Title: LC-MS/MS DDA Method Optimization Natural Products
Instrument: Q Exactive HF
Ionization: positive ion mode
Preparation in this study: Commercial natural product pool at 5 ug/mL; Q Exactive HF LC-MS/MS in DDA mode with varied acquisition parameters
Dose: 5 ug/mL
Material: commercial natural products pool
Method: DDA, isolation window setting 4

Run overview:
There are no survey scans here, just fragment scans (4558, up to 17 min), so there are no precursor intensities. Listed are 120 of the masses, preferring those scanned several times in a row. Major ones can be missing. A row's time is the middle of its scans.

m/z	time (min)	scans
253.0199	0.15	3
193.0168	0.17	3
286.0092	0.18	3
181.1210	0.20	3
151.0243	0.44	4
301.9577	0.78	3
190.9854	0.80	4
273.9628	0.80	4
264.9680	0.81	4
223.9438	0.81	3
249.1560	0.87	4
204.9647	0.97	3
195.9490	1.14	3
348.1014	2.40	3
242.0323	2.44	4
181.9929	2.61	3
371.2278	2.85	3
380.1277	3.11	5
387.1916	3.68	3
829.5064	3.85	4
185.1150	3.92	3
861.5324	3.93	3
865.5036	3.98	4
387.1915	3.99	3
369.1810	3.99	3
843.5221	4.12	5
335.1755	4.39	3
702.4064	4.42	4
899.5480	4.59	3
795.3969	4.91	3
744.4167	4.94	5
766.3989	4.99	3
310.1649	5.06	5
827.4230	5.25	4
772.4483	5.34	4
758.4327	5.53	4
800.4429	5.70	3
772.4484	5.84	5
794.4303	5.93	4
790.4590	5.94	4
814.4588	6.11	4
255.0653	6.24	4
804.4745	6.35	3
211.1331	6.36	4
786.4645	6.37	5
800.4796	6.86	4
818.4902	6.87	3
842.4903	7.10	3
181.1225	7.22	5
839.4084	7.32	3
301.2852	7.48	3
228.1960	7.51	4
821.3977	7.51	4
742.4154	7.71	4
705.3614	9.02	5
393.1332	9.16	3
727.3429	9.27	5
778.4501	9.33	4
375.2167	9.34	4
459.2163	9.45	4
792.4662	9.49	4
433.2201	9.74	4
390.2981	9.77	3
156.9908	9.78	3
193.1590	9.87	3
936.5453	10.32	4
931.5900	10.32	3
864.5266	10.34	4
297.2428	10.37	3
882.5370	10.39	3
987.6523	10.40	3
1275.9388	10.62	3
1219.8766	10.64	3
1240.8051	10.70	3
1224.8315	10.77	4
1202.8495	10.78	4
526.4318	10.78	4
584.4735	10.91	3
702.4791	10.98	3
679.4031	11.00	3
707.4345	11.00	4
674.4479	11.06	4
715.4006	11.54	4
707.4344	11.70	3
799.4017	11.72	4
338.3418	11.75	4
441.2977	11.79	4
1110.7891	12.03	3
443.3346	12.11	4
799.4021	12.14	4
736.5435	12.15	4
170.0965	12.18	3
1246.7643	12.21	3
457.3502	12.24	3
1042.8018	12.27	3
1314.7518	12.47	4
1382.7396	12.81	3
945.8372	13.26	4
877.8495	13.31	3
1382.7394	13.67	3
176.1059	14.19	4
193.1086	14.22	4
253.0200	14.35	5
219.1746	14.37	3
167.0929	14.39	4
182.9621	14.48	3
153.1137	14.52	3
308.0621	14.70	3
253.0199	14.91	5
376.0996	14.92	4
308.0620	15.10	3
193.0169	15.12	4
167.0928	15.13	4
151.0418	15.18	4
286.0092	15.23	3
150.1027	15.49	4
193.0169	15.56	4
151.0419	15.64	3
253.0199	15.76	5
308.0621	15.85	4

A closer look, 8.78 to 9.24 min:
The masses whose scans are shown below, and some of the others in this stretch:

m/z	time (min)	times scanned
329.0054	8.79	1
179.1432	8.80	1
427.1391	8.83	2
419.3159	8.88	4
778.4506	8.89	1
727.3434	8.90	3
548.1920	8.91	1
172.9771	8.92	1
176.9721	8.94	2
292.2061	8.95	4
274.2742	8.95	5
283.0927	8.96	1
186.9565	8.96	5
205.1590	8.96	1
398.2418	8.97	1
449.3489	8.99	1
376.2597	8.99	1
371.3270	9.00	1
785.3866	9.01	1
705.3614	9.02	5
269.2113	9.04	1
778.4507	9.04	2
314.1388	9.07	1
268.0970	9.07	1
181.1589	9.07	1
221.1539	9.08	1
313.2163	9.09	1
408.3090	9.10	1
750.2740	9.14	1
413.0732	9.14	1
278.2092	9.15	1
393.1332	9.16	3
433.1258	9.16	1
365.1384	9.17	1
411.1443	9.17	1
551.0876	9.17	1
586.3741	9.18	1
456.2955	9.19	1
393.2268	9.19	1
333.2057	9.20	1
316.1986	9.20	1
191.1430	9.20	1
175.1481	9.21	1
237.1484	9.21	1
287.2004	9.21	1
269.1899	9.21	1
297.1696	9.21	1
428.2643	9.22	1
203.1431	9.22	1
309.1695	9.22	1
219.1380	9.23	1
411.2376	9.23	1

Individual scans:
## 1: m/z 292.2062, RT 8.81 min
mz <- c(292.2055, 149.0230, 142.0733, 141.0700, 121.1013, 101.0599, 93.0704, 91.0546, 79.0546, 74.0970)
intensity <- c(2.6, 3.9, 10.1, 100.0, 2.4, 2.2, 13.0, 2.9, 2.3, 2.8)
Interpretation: The ion is C21H26N+. Confidence 1.00. Class: Naphthalenes.
Fragment ions:
  292.2055: C21H26N+ (precursor)
  141.0700: C11H9+
  93.0704: C7H9+

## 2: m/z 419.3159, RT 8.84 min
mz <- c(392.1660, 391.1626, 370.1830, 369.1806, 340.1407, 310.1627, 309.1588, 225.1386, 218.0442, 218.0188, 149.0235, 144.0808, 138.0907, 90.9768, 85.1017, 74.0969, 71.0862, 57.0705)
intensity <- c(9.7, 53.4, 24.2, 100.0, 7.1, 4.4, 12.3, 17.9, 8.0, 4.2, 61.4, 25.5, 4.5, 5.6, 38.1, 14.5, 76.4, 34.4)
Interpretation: Likely formula C26H42O4 ([M+H]+, ion C26H43O4+). Much of the strong signal is not assigned to this ion.

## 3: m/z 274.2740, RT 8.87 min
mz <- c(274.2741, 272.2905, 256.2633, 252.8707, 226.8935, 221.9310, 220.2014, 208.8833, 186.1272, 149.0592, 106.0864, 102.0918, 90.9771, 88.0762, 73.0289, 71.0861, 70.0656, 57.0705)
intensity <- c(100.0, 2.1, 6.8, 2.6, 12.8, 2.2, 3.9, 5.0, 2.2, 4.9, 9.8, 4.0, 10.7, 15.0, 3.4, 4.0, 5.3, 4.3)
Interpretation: Tentatively Lauryldiethanolamine, CCCCCCCCCCCCN(CCO)CCO or a related isomer (C16H35NO2, [M+H]+).

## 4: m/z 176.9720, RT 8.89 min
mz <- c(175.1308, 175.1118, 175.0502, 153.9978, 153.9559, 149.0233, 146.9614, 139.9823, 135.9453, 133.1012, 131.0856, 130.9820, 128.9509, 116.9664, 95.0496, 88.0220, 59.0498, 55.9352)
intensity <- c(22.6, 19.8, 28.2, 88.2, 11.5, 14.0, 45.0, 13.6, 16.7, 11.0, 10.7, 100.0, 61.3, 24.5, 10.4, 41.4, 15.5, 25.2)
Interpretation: Reads as inorganic or metal-containing ion. This scan alone may not settle the call. Confidence 0.78.

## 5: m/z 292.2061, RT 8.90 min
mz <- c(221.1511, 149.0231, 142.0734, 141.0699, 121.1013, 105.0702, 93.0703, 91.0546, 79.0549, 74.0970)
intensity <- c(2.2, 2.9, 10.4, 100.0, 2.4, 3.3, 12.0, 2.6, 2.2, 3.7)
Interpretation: The ion is C21H26N+. Confidence 0.99.
Fragment ions:
  141.0699: C11H9+
  93.0703: C7H9+

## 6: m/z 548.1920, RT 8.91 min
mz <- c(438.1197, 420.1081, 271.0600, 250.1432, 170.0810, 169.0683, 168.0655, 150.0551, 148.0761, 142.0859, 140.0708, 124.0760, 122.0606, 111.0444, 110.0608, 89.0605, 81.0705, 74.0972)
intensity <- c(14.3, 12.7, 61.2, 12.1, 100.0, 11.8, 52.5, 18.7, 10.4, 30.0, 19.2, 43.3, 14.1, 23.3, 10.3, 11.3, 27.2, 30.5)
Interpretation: Ranked ion formulas (unconfirmed): C30H30NO9+ 0.70. If right, neutral C30H29NO9, [M+H]+. Assuming C30H30NO9+: fragments: 438.1197 C23H20NO8+, 420.1081 C23H18NO7+, 271.0600 C15H11O5+, 250.1432 C14H20NO3+, 170.0810 C8H12NO3+, 168.0655 C8H10NO3+, 150.0551 C8H8NO2+, 148.0761 C9H10NO+, 142.0859 C7H12NO2+, 140.0708 C7H10NO2+, 124.0760 C7H10NO+, 122.0606 C7H8NO+, 111.0444 C6H7O2+, 110.0608 C6H8NO+, 89.0605 C4H9O2+, 81.0705 C6H9+, 74.0972 C4H12N+.

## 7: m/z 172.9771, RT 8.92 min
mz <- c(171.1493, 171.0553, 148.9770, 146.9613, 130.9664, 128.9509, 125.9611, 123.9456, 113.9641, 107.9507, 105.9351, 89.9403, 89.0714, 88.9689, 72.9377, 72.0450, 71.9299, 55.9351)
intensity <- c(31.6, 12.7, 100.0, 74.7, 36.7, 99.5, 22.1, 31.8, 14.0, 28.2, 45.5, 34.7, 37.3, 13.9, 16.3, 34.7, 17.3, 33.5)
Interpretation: Reads as inorganic or metal-containing ion. Confidence 0.80.

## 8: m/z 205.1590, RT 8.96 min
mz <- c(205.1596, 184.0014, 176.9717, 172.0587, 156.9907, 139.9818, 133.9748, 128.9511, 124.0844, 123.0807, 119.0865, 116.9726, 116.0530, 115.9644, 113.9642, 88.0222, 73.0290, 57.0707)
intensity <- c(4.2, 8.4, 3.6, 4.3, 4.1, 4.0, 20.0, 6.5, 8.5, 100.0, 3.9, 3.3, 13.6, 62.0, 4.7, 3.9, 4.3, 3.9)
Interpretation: Best ion formula, uncertain: C14H21O+. Confidence 0.69.
Possible structures (probability):
  C=C1CCC2C(CC2(C)C)C(=O)CCC1O as [M+H-H2O]+, p=8%
  2,9-dimethyltricyclo[4.3.3.01,6]dodec-8-en-7-one, CC1=CC(=O)C23CCCC(C)C12CCC3 as [M+H]+, p=8%
  CC1(C)C=CCC2(C)C=C(C=O)CCC12 as [M+H]+ (in silico), p=4%
  none of these, p=80%
Fragment ions:
  205.1596: C14H21O+ (precursor)
  123.0807: C8H11O+ (C6H10 lost)

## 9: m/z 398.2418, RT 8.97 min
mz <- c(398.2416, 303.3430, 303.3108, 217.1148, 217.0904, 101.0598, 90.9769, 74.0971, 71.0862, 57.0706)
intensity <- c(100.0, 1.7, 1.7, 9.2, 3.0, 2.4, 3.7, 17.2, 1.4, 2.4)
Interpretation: [M+Na]+ of C21H33N3O3, probably CC(C)(C)C(=O)Nc1cc(NC(=O)C(C)(C)C)cc(NC(=O)C(C)(C)C)c1. Another ion of the same compound would help confirm this. Confidence 0.70.
Fragment ions:
  398.2416: C21H33N3NaO3+ (precursor)
  101.0598: C5H9O2+
  74.0971: C4H12N+
  71.0862: C5H11+
  57.0706: C4H9+

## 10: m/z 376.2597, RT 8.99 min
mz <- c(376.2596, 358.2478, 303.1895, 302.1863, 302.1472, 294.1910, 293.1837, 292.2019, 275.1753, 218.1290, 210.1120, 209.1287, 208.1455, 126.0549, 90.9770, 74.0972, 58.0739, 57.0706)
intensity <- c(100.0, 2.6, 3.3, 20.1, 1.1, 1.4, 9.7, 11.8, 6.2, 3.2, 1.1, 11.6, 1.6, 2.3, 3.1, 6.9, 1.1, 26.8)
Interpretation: Elutes with scan 9, and together they fit one molecule, C21H33N3O3, as [M+Na]+ there and [M+H]+ here. [M+H]+ of C21H33N3O3, probably CC(C)(C)C(=O)Nc1cc(NC(=O)C(C)(C)C)cc(NC(=O)C(C)(C)C)c1. Confidence 0.73.
Possible structures for C21H33N3O3 [M+H]+ (probability):
  CC(C)(C)C(=O)Nc1cc(NC(=O)C(C)(C)C)cc(NC(=O)C(C)(C)C)c1, p=73%
  none of these, p=27%
Fragment ions:
  376.2596: C21H34N3O3+ (precursor)
  302.1863: C17H24N3O2+ (C4H10O lost)
  292.2019: C16H26N3O2+ (C5H8O lost)
  275.1753: C16H23N2O2+
  218.1290: C12H16N3O+
  209.1287: C11H17N2O2+
  208.1455: C11H18N3O+
  126.0549: C6H8NO2+
  74.0972: C4H12N+
  57.0706: C4H9+

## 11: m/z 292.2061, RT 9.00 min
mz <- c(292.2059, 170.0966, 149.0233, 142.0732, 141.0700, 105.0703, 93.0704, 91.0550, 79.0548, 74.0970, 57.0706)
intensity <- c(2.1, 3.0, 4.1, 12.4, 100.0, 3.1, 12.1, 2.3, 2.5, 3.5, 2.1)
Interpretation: The ion is C21H26N+. Confidence 1.00.
Fragment ions:
  292.2059: C21H26N+ (precursor)
  141.0700: C11H9+
  93.0704: C7H9+

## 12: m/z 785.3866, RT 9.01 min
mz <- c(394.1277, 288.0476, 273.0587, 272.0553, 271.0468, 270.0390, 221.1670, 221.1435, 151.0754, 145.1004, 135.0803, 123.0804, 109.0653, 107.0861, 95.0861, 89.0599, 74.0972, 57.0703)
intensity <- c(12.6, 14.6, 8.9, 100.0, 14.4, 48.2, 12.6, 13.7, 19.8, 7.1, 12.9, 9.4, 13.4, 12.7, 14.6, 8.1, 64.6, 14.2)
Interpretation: Fragments with one fitting formula: 135.0803 C9H11O+, 123.0804 C8H11O+, 109.0653 C7H9O+, 107.0861 C8H11+, 95.0861 C7H11+, 89.0599 C4H9O2+, 57.0703 C4H9+.

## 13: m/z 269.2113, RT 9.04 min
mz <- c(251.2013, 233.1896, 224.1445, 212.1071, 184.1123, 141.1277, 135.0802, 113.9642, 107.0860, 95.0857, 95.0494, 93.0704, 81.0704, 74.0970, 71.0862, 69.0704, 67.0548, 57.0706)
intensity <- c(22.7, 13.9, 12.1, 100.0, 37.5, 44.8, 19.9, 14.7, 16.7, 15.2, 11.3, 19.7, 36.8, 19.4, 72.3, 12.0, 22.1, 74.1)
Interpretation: The ion is C16H29O3+. Confidence 0.94.
Fragment ions:
  251.2013: C16H27O2+ (H2O lost)
  233.1896: C16H25O+ (2 H2O lost)
  141.1277: C9H17O+
  135.0802: C9H11O+
  107.0860: C8H11+
  95.0857: C7H11+
  95.0494: C6H7O+
  93.0704: C7H9+
  81.0704: C6H9+
  71.0862: C5H11+
  69.0704: C5H9+
  67.0548: C5H7+
  57.0706: C4H9+

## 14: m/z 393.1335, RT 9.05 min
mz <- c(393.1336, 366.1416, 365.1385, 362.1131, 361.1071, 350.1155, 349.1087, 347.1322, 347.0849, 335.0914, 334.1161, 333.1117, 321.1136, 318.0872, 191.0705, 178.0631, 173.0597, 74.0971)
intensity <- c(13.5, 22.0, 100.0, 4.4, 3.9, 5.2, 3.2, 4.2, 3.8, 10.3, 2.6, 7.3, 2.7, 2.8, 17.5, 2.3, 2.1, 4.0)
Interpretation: Putatively Tephrosin (C23H22O7, [M+H-H2O]+): COc1cc2c(cc1OC)C1(O)C(=O)c3ccc4c(c3OC1CO2)C=CC(C)(C)O4 The spectrum does not separate it from [IIN-based: Match] (C=C(C)C1Cc2c(ccc3c2OC2COc4cc(OC)c(OC)cc4C2(O)C3=O)O1).
Fragment ions:
  393.1336: C23H21O6+ (precursor)
  365.1385: C22H21O5+ (CO lost)
  361.1071: C22H17O5+ (CH4O lost)
  335.0914: C20H15O5+ (C3H6O lost)
  333.1117: C21H17O4+ (C2H4O2 lost)
  321.1136: C20H17O4+ (C3H4O2 lost)
  191.0705: C11H11O3+
  173.0597: C11H9O2+

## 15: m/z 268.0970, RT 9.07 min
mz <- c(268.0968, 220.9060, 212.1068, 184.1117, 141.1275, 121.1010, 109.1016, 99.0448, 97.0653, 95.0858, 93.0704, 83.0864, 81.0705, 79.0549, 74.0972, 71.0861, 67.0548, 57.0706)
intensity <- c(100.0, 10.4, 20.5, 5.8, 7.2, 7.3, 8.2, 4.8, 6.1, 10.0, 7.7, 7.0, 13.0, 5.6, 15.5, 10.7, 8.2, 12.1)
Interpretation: The ion is C16H14NO3+.

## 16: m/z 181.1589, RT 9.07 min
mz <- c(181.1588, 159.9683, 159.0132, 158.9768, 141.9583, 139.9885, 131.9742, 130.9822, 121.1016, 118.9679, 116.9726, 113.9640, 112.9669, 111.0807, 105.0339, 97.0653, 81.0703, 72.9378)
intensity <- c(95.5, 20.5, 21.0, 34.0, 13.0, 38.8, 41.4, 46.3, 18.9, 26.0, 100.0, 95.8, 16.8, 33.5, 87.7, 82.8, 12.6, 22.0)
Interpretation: The ion is C12H21O+. This scan alone may not settle the call. Much of the strong signal is not assigned to this ion.

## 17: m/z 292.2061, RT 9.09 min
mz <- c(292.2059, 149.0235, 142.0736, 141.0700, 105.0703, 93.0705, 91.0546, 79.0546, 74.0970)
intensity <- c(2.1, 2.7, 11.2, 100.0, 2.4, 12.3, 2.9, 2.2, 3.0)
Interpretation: The ion is C21H26N+. Confidence 0.99.
Fragment ions:
  292.2059: C21H26N+ (precursor)
  141.0700: C11H9+
  93.0705: C7H9+

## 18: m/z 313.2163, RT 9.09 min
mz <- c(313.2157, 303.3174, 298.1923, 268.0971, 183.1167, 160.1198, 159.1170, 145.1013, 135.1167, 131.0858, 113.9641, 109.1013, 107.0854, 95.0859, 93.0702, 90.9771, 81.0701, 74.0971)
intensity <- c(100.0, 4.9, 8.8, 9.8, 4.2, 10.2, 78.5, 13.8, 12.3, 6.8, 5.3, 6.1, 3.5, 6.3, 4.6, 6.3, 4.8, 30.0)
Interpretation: The ion is C21H29O2+. This scan alone may not settle the call. Confidence 0.98.
Fragment ions:
  313.2157: C21H29O2+ (precursor)
  298.1923: C20H26O2+•
  183.1167: C14H15+
  159.1170: C12H15+
  145.1013: C11H13+
  135.1167: C10H15+
  131.0858: C10H11+
  109.1013: C8H13+
  107.0854: C8H11+
  95.0859: C7H11+
  93.0702: C7H9+
  81.0701: C6H9+

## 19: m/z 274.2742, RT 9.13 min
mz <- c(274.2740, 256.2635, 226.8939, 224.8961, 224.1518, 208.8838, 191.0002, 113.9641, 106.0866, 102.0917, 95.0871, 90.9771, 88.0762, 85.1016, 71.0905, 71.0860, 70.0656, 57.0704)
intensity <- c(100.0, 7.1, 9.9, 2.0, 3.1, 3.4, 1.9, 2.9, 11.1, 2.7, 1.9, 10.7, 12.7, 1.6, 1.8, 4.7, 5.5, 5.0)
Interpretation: Likely formula C16H35NO2 ([M+H]+, ion C16H36NO2+). Confidence 0.92.
Possible structures (probability):
  Lauryldiethanolamine, CCCCCCCCCCCCN(CCO)CCO as [M+H]+, p=39%
  Palmitic acid, CCCCCCCCCCCCCCCC(=O)O as [M+NH4]+, p=26%
  none of these, p=35%
Fragment ions:
  274.2740: C16H36NO2+ (precursor)
  256.2635: C16H34NO+ (H2O lost)
  106.0866: C4H12NO2+
  102.0917: C5H12NO+
  88.0762: C4H10NO+
  85.1016: C6H13+
  71.0860: C5H11+
  70.0656: C4H8N+
  57.0704: C4H9+

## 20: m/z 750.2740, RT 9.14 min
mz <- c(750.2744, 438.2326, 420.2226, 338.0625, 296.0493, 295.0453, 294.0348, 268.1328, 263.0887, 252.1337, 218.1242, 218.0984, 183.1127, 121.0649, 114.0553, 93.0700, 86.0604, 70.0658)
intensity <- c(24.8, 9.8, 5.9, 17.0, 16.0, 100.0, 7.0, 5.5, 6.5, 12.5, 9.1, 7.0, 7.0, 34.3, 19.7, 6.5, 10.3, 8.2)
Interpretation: Fragments with one fitting formula: 121.0649 C8H9O+, 114.0553 C5H8NO2+, 93.0700 C7H9+, 86.0604 C4H8NO+.

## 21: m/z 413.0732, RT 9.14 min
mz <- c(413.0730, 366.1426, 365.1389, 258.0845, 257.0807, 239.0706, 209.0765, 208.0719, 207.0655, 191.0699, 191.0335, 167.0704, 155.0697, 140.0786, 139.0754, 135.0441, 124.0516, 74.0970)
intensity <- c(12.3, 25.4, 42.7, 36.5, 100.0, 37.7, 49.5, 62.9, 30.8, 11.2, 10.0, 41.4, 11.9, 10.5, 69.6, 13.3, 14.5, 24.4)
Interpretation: Fragments with one fitting formula: 167.0704 C9H11O3+.

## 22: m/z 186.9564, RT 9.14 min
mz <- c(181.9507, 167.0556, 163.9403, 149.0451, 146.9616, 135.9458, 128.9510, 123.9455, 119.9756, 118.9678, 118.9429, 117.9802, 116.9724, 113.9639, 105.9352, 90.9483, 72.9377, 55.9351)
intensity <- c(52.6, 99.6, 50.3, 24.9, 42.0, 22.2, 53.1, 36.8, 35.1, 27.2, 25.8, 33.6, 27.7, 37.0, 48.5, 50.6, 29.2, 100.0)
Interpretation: Reads as inorganic or metal-containing ion. Confidence 0.80.

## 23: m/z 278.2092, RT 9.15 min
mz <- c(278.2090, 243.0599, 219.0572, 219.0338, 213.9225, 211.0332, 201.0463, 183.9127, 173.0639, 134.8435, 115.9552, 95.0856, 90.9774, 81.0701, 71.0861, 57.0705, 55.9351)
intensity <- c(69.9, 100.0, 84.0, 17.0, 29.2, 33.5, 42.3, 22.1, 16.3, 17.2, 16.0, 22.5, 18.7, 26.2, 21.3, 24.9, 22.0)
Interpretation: Fragments with one fitting formula: 95.0856 C7H11+, 81.0701 C6H9+, 71.0861 C5H11+.

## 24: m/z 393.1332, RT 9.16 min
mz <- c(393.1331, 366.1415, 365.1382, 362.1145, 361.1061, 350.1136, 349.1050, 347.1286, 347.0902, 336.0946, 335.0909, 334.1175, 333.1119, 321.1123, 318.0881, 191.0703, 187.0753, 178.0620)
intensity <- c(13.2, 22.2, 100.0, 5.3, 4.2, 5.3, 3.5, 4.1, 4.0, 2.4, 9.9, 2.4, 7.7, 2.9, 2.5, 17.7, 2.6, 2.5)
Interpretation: [M+H-H2O]+, C23H22O7, O(C)c1cc2c(cc1OC)OCC1Oc3c(ccc4c3C=CC(C)(C)O4)C(=O)C21O, Tephrosin [level 2] The isomer [IIN-based: Match] (C=C(C)C1Cc2c(ccc3c2OC2COc4cc(OC)c(OC)cc4C2(O)C3=O)O1) fits about as well.
Fragment ions:
  393.1331: C23H21O6+ (precursor)
  365.1382: C22H21O5+ (CO lost)
  347.1286: C22H19O4+ (CH2O2 lost)
  335.0909: C20H15O5+ (C3H6O lost)
  333.1119: C21H17O4+ (C2H4O2 lost)
  321.1123: C20H17O4+ (C3H4O2 lost)
  191.0703: C11H11O3+
  187.0753: C12H11O2+

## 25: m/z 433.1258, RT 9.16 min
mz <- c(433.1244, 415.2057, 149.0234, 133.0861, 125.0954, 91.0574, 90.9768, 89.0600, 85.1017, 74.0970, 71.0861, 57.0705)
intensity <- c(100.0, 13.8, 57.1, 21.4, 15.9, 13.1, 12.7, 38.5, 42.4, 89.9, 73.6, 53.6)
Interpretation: Best ion formula, uncertain: C23H22NaO7+. Another ion of the same compound would help confirm this. Confidence 0.61.
Fragment ions:
  433.1244: C23H22NaO7+ (precursor)
  149.0234: C8H5O3+
  133.0861: C6H13O3+
  125.0954: C8H13O+
  89.0600: C4H9O2+
  85.1017: C6H13+
  71.0861: C5H11+
  57.0705: C4H9+

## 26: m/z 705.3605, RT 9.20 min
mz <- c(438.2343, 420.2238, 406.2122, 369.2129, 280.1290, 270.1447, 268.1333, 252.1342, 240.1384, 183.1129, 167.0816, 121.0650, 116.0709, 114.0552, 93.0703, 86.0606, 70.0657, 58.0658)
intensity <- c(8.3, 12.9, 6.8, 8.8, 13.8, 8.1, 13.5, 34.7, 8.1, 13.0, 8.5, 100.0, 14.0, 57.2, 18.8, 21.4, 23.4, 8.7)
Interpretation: Tentatively Antibiotic A-54556B, CC=CC=CC=CC(=O)NC(Cc1ccccc1)C(=O)NC1COC(=O)C2CCCN2C(=O)C(C)NC(=O)C(C)N(C)C(=O)C2CCCN2C1=O or a related isomer (C37H48N6O8, [M+H]+). Confidence 0.70.
Fragment ions:
  438.2343: C20H32N5O6+
  420.2238: C20H30N5O5+
  369.2129: C17H29N4O5+
  280.1290: C13H18N3O4+
  270.1447: C12H20N3O4+
  268.1333: C17H18NO2+
  252.1342: C12H18N3O3+
  240.1384: C16H18NO+
  183.1129: C9H15N2O2+
  167.0816: C8H11N2O2+
  121.0650: C8H9O+
  116.0709: C5H10NO2+
  114.0552: C5H8NO2+
  93.0703: C7H9+
  86.0606: C4H8NO+
  70.0657: C4H8N+
  58.0658: C3H8N+

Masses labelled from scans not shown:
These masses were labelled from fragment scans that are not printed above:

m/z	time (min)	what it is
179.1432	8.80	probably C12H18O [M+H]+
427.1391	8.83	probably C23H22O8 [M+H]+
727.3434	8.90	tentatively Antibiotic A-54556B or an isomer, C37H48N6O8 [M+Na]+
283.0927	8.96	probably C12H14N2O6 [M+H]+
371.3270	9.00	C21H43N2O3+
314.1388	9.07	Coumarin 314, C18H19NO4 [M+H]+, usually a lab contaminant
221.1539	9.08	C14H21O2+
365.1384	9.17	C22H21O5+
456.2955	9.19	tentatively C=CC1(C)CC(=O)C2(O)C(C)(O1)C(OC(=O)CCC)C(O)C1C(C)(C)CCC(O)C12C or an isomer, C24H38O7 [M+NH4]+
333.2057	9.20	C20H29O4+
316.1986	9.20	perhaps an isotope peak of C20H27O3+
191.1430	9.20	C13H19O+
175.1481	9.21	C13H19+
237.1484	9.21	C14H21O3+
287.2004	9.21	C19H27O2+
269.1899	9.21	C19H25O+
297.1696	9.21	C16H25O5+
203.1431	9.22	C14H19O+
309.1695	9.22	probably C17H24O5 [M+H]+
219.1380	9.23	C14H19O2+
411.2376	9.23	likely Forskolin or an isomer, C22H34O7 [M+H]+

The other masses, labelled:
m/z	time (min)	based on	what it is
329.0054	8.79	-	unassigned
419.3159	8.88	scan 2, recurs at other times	probably C26H42O4 [M+H]+ (the spectrum may be mixed) (perhaps background, or a peak's tail)
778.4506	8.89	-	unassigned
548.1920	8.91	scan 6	unassigned
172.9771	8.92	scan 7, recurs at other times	probably an inorganic or metal-containing ion (perhaps background, or a peak's tail)
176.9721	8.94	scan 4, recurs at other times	probably an inorganic or metal-containing ion (perhaps background, or a peak's tail)
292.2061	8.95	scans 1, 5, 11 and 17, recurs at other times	C21H26N+ (perhaps background, or a peak's tail)
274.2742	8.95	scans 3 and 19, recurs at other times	tentatively Lauryldiethanolamine or an isomer, C16H35NO2 [M+H]+, usually a lab contaminant (perhaps background, or a peak's tail)
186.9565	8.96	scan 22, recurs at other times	probably an inorganic or metal-containing ion (perhaps background, or a peak's tail)
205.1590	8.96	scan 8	tentatively C14H21O+
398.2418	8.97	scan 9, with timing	probably [M+Na]+ of the molecule that gives 376.2597 (C21H33N3O3), usually a lab contaminant
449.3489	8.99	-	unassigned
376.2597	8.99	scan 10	likely CC(C)(C)C(=O)Nc1cc(NC(=O)C(C)(C)C)cc(NC(=O)C(C)(C)C)c1, C21H33N3O3 [M+H]+, usually a lab contaminant
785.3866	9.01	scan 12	unassigned
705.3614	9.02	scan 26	tentatively Antibiotic A-54556B or an isomer, C37H48N6O8 [M+H]+
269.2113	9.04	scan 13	C16H29O3+
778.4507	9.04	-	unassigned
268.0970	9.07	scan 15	probably C16H14NO3+
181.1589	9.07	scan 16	probably C12H21O+ (the spectrum may be mixed)
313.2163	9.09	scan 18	probably C21H29O2+
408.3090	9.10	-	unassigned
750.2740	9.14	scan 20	unassigned
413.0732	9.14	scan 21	unassigned
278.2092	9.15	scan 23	unassigned
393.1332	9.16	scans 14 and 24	putatively Tephrosin or an isomer, C23H22O7 [M+H-H2O]+
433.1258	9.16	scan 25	tentatively C23H22NaO7+
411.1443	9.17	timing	probably [M+H]+ of the molecule that gives 393.1332 (putatively Tephrosin or an isomer)
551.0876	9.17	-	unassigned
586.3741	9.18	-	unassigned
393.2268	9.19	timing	probably [M+H-H2O]+ of the molecule that gives 411.2376 (likely Forskolin or an isomer)
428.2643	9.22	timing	probably [M+NH4]+ of the molecule that gives 411.2376 (likely Forskolin or an isomer)

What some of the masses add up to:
- At 8.99 min, 2 masses probably come from one molecule, likely CC(C)(C)C(=O)Nc1cc(NC(=O)C(C)(C)C)cc(NC(=O)C(C)(C)C)c1 (C21H33N3O3), usually a lab contaminant: 376.2597 [M+H]+ and 398.2418 [M+Na]+.
- At 9.16 min, 2 masses probably come from one molecule, putatively Tephrosin or an isomer (C23H22O7): 393.1332 [M+H-H2O]+ and 411.1443 [M+H]+.
- At 9.23 min, 3 masses probably come from one molecule, likely Forskolin or an isomer (C22H34O7): 411.2376 [M+H]+, 428.2643 [M+NH4]+ and 393.2268 [M+H-H2O]+.